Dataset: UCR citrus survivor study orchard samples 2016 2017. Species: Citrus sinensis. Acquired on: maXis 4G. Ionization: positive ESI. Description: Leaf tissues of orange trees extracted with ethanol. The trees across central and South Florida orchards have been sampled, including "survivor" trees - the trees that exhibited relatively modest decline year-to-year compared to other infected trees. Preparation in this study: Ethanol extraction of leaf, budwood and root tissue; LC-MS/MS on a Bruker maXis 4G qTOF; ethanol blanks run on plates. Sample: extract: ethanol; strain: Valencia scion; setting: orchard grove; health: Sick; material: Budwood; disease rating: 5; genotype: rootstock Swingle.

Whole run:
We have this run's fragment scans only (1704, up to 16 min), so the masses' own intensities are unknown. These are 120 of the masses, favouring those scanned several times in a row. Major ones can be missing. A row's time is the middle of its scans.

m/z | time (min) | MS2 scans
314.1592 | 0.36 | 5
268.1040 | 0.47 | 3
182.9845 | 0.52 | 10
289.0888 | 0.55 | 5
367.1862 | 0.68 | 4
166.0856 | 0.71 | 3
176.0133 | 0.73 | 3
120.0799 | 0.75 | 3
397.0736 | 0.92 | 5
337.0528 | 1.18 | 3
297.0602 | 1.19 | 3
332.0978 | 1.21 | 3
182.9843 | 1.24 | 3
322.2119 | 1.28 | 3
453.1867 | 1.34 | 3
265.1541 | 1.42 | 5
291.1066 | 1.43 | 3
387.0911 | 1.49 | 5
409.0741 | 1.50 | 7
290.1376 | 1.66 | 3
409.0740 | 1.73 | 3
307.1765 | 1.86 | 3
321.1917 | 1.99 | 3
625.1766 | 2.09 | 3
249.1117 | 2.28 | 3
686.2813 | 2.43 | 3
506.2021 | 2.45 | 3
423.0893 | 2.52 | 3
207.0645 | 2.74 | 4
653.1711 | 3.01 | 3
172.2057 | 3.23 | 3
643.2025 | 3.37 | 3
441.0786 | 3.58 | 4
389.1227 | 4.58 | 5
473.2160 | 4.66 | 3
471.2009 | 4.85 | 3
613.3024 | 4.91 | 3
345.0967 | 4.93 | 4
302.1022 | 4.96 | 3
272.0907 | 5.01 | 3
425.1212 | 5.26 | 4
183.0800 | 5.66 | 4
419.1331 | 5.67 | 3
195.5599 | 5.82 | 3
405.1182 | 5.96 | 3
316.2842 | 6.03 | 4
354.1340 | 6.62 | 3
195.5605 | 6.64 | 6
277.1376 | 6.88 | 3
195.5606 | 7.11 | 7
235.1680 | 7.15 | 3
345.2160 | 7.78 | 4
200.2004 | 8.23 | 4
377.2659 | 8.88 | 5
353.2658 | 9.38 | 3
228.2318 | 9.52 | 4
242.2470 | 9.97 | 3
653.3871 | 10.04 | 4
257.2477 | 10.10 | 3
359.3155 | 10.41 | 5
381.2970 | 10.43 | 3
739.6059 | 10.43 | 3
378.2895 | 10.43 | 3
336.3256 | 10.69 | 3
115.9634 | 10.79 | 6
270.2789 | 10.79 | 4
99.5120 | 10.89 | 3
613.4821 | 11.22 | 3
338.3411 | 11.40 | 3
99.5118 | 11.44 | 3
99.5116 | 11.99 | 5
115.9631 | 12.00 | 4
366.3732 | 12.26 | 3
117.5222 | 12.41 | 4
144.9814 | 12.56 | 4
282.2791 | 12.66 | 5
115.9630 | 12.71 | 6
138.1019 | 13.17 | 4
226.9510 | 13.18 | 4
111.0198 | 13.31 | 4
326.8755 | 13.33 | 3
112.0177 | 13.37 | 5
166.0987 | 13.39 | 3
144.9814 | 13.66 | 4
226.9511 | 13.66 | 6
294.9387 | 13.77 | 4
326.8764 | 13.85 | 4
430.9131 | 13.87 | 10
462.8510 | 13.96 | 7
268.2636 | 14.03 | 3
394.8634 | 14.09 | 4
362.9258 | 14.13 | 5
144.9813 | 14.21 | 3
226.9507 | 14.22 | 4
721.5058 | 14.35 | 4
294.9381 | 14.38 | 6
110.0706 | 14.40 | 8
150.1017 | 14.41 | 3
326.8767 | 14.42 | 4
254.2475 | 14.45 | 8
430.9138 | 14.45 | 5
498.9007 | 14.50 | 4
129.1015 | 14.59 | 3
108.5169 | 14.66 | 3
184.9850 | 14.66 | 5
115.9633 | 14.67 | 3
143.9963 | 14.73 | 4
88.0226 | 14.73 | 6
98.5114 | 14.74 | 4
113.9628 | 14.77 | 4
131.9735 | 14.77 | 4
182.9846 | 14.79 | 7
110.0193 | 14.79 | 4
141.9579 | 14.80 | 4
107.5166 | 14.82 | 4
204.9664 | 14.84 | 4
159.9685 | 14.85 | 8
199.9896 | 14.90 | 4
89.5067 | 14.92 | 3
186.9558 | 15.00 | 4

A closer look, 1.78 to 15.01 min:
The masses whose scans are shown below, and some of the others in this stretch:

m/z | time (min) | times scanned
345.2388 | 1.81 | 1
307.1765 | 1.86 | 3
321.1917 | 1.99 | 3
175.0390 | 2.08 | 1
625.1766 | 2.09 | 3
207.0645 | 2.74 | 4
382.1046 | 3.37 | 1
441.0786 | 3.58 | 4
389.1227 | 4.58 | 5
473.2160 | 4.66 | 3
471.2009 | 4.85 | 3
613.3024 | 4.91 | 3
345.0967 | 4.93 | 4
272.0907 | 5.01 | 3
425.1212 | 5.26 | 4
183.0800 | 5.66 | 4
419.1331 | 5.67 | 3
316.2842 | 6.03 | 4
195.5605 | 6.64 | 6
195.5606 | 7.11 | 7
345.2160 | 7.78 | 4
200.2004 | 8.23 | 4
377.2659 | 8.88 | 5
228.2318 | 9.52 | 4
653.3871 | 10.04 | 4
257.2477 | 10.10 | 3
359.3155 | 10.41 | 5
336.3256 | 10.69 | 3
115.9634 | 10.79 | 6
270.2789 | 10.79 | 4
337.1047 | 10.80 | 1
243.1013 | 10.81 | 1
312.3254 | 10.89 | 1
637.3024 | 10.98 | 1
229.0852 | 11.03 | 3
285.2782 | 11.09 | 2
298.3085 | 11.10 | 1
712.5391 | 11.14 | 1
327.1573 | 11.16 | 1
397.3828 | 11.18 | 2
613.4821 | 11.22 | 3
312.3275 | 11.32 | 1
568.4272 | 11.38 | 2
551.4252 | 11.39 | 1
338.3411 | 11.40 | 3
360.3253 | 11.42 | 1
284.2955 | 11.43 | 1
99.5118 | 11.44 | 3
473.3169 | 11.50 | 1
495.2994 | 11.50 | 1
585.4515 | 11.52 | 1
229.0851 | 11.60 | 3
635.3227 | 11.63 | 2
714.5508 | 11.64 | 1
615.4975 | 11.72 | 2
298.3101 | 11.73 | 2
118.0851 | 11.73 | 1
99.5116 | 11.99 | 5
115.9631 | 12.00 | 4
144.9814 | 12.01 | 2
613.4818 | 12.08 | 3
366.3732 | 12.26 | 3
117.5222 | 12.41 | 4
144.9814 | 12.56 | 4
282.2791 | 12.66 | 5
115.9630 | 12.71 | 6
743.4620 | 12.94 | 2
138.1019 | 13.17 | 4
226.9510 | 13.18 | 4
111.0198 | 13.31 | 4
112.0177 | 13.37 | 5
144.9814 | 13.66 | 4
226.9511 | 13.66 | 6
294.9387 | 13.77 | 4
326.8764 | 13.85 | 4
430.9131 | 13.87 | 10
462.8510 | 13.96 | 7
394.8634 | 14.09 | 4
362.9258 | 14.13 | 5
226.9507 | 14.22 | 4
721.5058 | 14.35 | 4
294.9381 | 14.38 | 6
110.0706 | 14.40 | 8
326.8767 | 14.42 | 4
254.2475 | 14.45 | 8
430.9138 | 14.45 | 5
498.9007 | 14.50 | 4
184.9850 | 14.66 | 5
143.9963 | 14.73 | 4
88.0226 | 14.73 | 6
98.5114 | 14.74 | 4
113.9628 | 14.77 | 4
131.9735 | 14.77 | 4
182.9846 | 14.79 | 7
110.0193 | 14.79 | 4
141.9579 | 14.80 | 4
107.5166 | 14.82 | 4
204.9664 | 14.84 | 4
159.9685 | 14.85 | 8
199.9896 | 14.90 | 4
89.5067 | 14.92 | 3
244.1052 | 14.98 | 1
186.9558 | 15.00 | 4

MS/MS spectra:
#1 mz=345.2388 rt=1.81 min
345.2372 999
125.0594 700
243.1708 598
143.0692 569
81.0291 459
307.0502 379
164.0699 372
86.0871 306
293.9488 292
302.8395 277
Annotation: Ranked ion formulas (unconfirmed): C17H33N2O5+, score 0.18.

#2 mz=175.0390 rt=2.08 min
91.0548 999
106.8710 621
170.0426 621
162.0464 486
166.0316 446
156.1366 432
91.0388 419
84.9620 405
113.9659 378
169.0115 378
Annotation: Fragments with one fitting formula: 91.0548 C7H7+.

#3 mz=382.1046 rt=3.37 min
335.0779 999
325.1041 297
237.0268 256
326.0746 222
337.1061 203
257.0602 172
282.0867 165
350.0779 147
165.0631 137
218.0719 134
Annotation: Losses from the precursor: CH4O to 350.0779.

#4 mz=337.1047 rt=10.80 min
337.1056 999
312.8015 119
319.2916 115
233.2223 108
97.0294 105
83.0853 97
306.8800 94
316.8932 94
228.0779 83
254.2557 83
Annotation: Ion formula probably C18H18NaO5+. This scan alone may not settle the call.

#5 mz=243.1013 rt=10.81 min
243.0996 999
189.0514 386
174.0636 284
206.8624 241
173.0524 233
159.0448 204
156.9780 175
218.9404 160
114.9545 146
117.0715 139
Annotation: Composition C15H15O3+; not identified further. This scan alone may not settle the call.

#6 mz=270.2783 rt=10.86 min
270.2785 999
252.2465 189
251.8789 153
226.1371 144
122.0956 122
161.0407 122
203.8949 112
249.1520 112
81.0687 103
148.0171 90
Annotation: Ion formula probably C17H36NO+. This scan alone may not settle the call.

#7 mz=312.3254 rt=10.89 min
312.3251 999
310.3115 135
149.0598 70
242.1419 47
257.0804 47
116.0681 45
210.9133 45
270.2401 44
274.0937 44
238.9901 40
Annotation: Ion formula probably C20H42NO+.

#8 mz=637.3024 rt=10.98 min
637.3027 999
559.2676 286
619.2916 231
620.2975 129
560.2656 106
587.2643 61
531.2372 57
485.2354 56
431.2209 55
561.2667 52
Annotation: Ion formula probably C37H41N4O6+. This scan alone may not settle the call. (p = 0.82).
Assigned peaks:
  m/z 531.2372 C33H31N4O3+
  m/z 559.2676 C35H35N4O3+ (C2H6O3 lost)
  m/z 587.2643 C36H35N4O4+
  m/z 619.2916 C37H39N4O5+ (H2O lost)
  m/z 637.3027 precursor

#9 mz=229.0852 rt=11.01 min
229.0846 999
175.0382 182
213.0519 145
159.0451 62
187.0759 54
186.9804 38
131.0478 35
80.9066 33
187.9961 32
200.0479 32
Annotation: Ion formula probably C14H13O3+.

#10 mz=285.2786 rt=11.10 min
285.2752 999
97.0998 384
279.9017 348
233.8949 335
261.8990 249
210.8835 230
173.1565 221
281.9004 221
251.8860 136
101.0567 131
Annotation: Fragments with one fitting formula: 97.0998 C7H13+.

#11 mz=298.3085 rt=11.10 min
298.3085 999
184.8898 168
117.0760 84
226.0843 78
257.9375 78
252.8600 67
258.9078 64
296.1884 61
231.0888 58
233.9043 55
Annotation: Ion formula probably C19H40NO+. This scan alone may not settle the call.

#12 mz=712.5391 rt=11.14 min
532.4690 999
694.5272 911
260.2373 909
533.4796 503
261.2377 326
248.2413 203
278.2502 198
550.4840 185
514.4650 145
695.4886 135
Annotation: A weak lead: HexCer 34:3;O3, C40H73NO9, [M+H]+. (p = 0.66).
Assigned peaks:
  m/z 260.2373 C18H30N+
  m/z 514.4650 C34H60NO2+
  m/z 550.4840 C34H64NO4+
  m/z 694.5272 C40H72NO8+ (H2O lost)

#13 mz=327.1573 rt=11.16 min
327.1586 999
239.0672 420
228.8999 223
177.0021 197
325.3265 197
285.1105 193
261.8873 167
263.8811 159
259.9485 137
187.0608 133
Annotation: Ion formula probably C20H23O4+. This scan alone may not settle the call. Some main peaks are unassigned, so the spectrum may be mixed.

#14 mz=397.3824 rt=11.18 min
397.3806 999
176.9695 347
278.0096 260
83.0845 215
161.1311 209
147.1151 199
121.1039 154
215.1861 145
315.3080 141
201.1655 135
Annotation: Ion formula probably C29H49+. This scan alone may not settle the call.

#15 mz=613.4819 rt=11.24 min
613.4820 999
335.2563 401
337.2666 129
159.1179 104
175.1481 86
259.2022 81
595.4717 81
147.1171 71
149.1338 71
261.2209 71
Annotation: C39H65O5+; most likely C39H64O5 as [M+H]+. No structure assigned. (p = 0.93). Class: Glycerolipids.
Assigned peaks:
  m/z 147.1171 C11H15+
  m/z 159.1179 C12H15+
  m/z 175.1481 C13H19+
  m/z 261.2209 C18H29O+
  m/z 335.2563 C21H35O3+
  m/z 595.4717 C39H63O4+ (H2O lost)
  m/z 613.4820 precursor

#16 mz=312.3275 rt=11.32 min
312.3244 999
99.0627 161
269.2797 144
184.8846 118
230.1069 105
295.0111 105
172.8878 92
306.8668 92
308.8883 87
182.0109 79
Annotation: Ion formula probably C20H42NO+. This scan alone may not settle the call.

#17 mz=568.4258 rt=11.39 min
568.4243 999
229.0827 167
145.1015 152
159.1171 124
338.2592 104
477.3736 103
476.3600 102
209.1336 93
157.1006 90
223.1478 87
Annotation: Fragments with one fitting formula: 159.1171 C12H15+, 145.1015 C11H13+.

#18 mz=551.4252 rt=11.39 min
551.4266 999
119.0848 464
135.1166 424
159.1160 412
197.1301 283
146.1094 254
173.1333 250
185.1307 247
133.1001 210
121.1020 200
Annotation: Composition C40H55O+; not identified further. (p = 1.00). Class: Prenol lipids.
Assigned peaks:
  m/z 119.0848 C9H11+
  m/z 121.1020 C9H13+
  m/z 133.1001 C10H13+
  m/z 135.1166 C10H15+
  m/z 159.1160 C12H15+
  m/z 173.1333 C13H17+
  m/z 185.1307 C14H17+
  m/z 551.4266 precursor

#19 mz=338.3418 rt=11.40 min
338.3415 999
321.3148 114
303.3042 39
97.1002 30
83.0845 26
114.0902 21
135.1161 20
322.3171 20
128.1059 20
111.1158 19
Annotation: Lipid FA 22:1 amide (C22H43NO, [M+H]+), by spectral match. Belongs to fatty acid amide.
Assigned peaks:
  m/z 83.0845 C6H11+
  m/z 97.1002 C7H13+
  m/z 111.1158 C8H15+
  m/z 114.0902 C6H12NO+
  m/z 128.1059 C7H14NO+
  m/z 135.1161 C10H15+
  m/z 303.3042 C22H39+ (H2O + NH3 lost)
  m/z 321.3148 C22H41O+ (NH3 lost)
  m/z 338.3415 precursor

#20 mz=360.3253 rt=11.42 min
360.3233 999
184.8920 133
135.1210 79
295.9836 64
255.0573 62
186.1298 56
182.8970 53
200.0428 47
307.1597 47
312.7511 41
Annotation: Appears at about the same time as scan 19, and the two masses fit one molecule, C22H43NO, as [M+H]+ there and [M+Na]+ here. So this ion is probably C22H43NNaO+.

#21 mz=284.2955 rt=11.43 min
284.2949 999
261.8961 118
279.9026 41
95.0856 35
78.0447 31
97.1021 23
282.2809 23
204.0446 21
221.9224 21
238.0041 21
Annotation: Ion formula probably C18H38NO+.

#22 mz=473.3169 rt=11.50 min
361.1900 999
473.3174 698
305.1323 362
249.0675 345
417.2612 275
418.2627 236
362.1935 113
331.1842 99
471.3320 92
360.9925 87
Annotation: C29H46O3P+; most likely C29H45O3P as [M+H]+. No structure assigned. (p = 0.88). Class: Benzene and substituted derivatives.
Candidates for C29H45O3P [M+H]+, with the chance of each:
  0.25 CC(C)(C)c1ccc(OP(C)(=O)Oc2ccc(C(C)(C)C)cc2C(C)(C)C)c(C(C)(C)C)c1
  0.14 bis(2,4-ditert-butylphenyl) methyl phosphite, COP(Oc1ccc(C(C)(C)C)cc1C(C)(C)C)Oc1ccc(C(C)(C)C)cc1C(C)(C)C
  0.11 Cc1cc(C(C)(C)C)c(OP(O)Oc2ccc(C(C)(C)C)cc2C(C)(C)C)c(C(C)(C)C)c1
  0.50 something else
Assigned peaks:
  m/z 305.1323 C17H22O3P+
  m/z 361.1900 C21H30O3P+
  m/z 473.3174 precursor

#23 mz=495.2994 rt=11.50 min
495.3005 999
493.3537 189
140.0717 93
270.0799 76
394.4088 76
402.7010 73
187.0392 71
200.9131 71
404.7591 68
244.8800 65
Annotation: Elutes with scan 22, and the two masses fit one molecule, C29H45O3P, as [M+H]+ there and [M+Na]+ here. The ion is then C29H45NaO3P+.

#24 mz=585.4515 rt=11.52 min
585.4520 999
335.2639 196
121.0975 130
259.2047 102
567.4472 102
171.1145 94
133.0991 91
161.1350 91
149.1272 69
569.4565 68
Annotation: Ion formula probably C37H61O5+. This scan alone may not settle the call.

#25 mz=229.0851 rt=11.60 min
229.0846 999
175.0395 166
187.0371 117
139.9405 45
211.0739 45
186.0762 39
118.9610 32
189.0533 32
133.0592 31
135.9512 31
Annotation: Ion formula probably C14H13O3+.

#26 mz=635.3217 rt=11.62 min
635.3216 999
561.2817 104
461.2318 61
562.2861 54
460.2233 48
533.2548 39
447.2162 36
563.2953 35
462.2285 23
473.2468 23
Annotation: Ion formula probably C35H48NaO9+. This scan alone may not settle the call. (p = 0.79)

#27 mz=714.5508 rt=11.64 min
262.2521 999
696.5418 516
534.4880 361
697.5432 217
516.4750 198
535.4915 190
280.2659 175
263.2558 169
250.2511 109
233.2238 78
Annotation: A weak lead: HexCer 34:2;O3, C40H75NO9, [M+H]+. (p = 0.51).
Assigned peaks:
  m/z 250.2511 C17H32N+
  m/z 262.2521 C18H32N+
  m/z 516.4750 C34H62NO2+
  m/z 534.4880 C34H64NO3+
  m/z 696.5418 C40H74NO8+ (H2O lost)

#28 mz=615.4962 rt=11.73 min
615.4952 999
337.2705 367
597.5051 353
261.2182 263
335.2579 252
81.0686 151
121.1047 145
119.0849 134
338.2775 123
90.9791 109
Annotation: Composition C39H67O5+; not identified further. This scan alone may not settle the call.

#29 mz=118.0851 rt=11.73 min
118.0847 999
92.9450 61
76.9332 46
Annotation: Composition C5H12NO2+; not identified further. This scan alone may not settle the call.

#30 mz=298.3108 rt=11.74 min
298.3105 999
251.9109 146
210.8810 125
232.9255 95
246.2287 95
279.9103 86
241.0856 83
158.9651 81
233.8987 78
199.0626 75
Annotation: Ion formula probably C19H40NO+.

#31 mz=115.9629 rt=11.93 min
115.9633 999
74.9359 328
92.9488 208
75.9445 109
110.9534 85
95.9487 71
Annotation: Reads as inorganic or metal-containing ion. This scan alone may not settle the call. (p = 0.65)

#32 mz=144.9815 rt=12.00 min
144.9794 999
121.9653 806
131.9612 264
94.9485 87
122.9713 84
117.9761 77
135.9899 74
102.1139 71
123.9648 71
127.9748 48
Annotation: Reads as inorganic or metal-containing ion. (p = 0.80)

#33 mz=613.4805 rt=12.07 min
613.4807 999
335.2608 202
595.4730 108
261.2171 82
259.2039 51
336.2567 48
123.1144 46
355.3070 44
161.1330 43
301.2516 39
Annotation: Ion formula probably C39H65O5+.

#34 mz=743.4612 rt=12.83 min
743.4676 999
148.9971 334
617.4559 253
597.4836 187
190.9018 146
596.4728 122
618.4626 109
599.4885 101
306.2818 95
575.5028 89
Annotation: Ion formula probably C41H69NaO8P+. Another ion of the same compound would help confirm this.

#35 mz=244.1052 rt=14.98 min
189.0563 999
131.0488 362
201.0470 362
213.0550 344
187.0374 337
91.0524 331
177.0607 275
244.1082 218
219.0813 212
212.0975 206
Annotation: Ion formula probably C15H15O3+. What was isolated is the M+1 isotope of that ion.

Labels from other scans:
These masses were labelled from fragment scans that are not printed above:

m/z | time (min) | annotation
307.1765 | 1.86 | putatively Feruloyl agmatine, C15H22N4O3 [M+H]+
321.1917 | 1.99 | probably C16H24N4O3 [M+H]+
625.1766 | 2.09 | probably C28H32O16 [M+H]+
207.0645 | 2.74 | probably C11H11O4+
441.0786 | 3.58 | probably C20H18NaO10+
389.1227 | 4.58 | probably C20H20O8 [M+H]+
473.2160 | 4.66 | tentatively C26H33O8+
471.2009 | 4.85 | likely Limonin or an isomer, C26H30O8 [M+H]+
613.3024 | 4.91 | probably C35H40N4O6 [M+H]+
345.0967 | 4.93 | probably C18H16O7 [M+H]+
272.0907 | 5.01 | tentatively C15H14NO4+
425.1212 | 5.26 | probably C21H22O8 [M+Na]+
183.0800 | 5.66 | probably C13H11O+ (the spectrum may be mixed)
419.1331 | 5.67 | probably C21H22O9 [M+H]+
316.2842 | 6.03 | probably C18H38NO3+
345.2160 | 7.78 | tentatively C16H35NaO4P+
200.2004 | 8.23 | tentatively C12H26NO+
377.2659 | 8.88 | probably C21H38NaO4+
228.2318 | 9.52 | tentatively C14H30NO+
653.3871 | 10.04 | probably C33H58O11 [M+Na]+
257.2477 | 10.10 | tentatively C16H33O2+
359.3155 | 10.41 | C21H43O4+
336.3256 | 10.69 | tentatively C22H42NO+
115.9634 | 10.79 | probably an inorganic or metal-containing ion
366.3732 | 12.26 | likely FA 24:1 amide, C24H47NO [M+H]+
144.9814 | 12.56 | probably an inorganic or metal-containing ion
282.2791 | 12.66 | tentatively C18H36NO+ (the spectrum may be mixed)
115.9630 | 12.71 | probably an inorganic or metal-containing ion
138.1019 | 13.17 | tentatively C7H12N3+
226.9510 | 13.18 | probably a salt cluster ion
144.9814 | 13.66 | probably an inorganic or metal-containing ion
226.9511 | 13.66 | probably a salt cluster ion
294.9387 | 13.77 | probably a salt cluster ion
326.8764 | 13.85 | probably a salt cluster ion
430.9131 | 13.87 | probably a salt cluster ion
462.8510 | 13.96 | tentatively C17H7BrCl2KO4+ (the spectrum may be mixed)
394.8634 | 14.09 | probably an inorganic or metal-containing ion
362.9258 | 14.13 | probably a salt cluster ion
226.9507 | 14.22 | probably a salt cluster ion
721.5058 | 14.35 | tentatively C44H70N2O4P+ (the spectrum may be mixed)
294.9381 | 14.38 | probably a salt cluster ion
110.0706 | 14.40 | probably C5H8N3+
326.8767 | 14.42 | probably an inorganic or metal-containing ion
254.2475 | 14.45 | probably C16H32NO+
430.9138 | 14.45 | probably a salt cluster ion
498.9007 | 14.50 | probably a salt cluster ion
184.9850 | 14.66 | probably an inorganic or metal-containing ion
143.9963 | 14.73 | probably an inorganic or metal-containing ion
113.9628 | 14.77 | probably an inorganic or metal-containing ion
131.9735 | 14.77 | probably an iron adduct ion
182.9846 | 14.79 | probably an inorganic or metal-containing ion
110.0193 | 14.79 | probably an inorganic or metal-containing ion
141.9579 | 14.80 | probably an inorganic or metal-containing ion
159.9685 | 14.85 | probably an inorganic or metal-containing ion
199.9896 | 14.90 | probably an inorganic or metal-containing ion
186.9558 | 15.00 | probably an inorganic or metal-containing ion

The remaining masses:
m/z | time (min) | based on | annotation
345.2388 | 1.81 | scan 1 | unassigned
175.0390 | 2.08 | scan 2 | unassigned
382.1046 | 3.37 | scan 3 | unassigned
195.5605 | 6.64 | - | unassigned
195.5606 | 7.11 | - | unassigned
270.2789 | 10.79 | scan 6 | tentatively C17H36NO+
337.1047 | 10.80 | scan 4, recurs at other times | tentatively C18H18NaO5+ (perhaps background, or a peak's tail)
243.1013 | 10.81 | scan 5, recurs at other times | probably C15H15O3+ (perhaps background, or a peak's tail)
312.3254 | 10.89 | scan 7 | tentatively C20H42NO+
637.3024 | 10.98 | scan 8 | tentatively C37H41N4O6+
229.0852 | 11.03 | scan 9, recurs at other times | tentatively C14H13O3+ (perhaps background, or a peak's tail)
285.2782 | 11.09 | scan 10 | unassigned
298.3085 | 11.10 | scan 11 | tentatively C19H40NO+
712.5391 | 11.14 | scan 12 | tentatively HexCer 34:3;O3, C40H73NO9 [M+H]+
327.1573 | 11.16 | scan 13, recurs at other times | tentatively C20H23O4+ (the spectrum may be mixed) (perhaps background, or a peak's tail)
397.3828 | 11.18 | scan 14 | tentatively C29H49+
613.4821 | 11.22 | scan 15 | probably C39H64O5 [M+H]+
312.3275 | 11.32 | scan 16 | tentatively C20H42NO+
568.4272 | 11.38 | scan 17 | unassigned
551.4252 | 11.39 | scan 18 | C40H55O+
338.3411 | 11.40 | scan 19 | putatively FA 22:1 amide, C22H43NO [M+H]+, usually a lab contaminant
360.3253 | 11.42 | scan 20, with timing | probably [M+Na]+ of the molecule that gives 338.3411 (putatively FA 22:1 amide), usually a lab contaminant
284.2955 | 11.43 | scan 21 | tentatively C18H38NO+
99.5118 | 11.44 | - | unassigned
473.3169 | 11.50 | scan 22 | probably C29H45O3P [M+H]+
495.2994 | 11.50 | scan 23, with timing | probably [M+Na]+ of the molecule that gives 473.3169 (C29H45O3P)
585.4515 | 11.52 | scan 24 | tentatively C37H61O5+
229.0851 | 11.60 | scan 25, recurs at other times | tentatively C14H13O3+ (perhaps background, or a peak's tail)
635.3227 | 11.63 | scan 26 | tentatively C35H48NaO9+
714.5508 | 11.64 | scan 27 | tentatively HexCer 34:2;O3, C40H75NO9 [M+H]+
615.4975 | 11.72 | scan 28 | probably C39H67O5+
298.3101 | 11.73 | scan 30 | tentatively C19H40NO+
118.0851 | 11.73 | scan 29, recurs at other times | probably C5H12NO2+ (perhaps background, or a peak's tail)
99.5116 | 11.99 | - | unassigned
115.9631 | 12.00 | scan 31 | probably an inorganic or metal-containing ion
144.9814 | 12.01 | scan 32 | probably an inorganic or metal-containing ion
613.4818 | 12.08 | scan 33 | tentatively C39H65O5+
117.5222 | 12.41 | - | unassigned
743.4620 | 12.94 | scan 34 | tentatively C41H69NaO8P+
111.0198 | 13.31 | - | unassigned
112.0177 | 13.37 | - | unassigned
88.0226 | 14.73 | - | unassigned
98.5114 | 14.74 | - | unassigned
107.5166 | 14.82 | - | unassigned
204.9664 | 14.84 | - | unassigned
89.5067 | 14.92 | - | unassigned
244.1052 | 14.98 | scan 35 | perhaps an isotope peak of C15H15O3+

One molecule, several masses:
- At 11.40 min, 2 masses probably come from one molecule, putatively FA 22:1 amide (C22H43NO), usually a lab contaminant: 338.3411 [M+H]+ and 360.3253 [M+Na]+.
- At 11.50 min, 2 masses probably come from one molecule, C29H45O3P: 473.3169 [M+H]+ and 495.2994 [M+Na]+.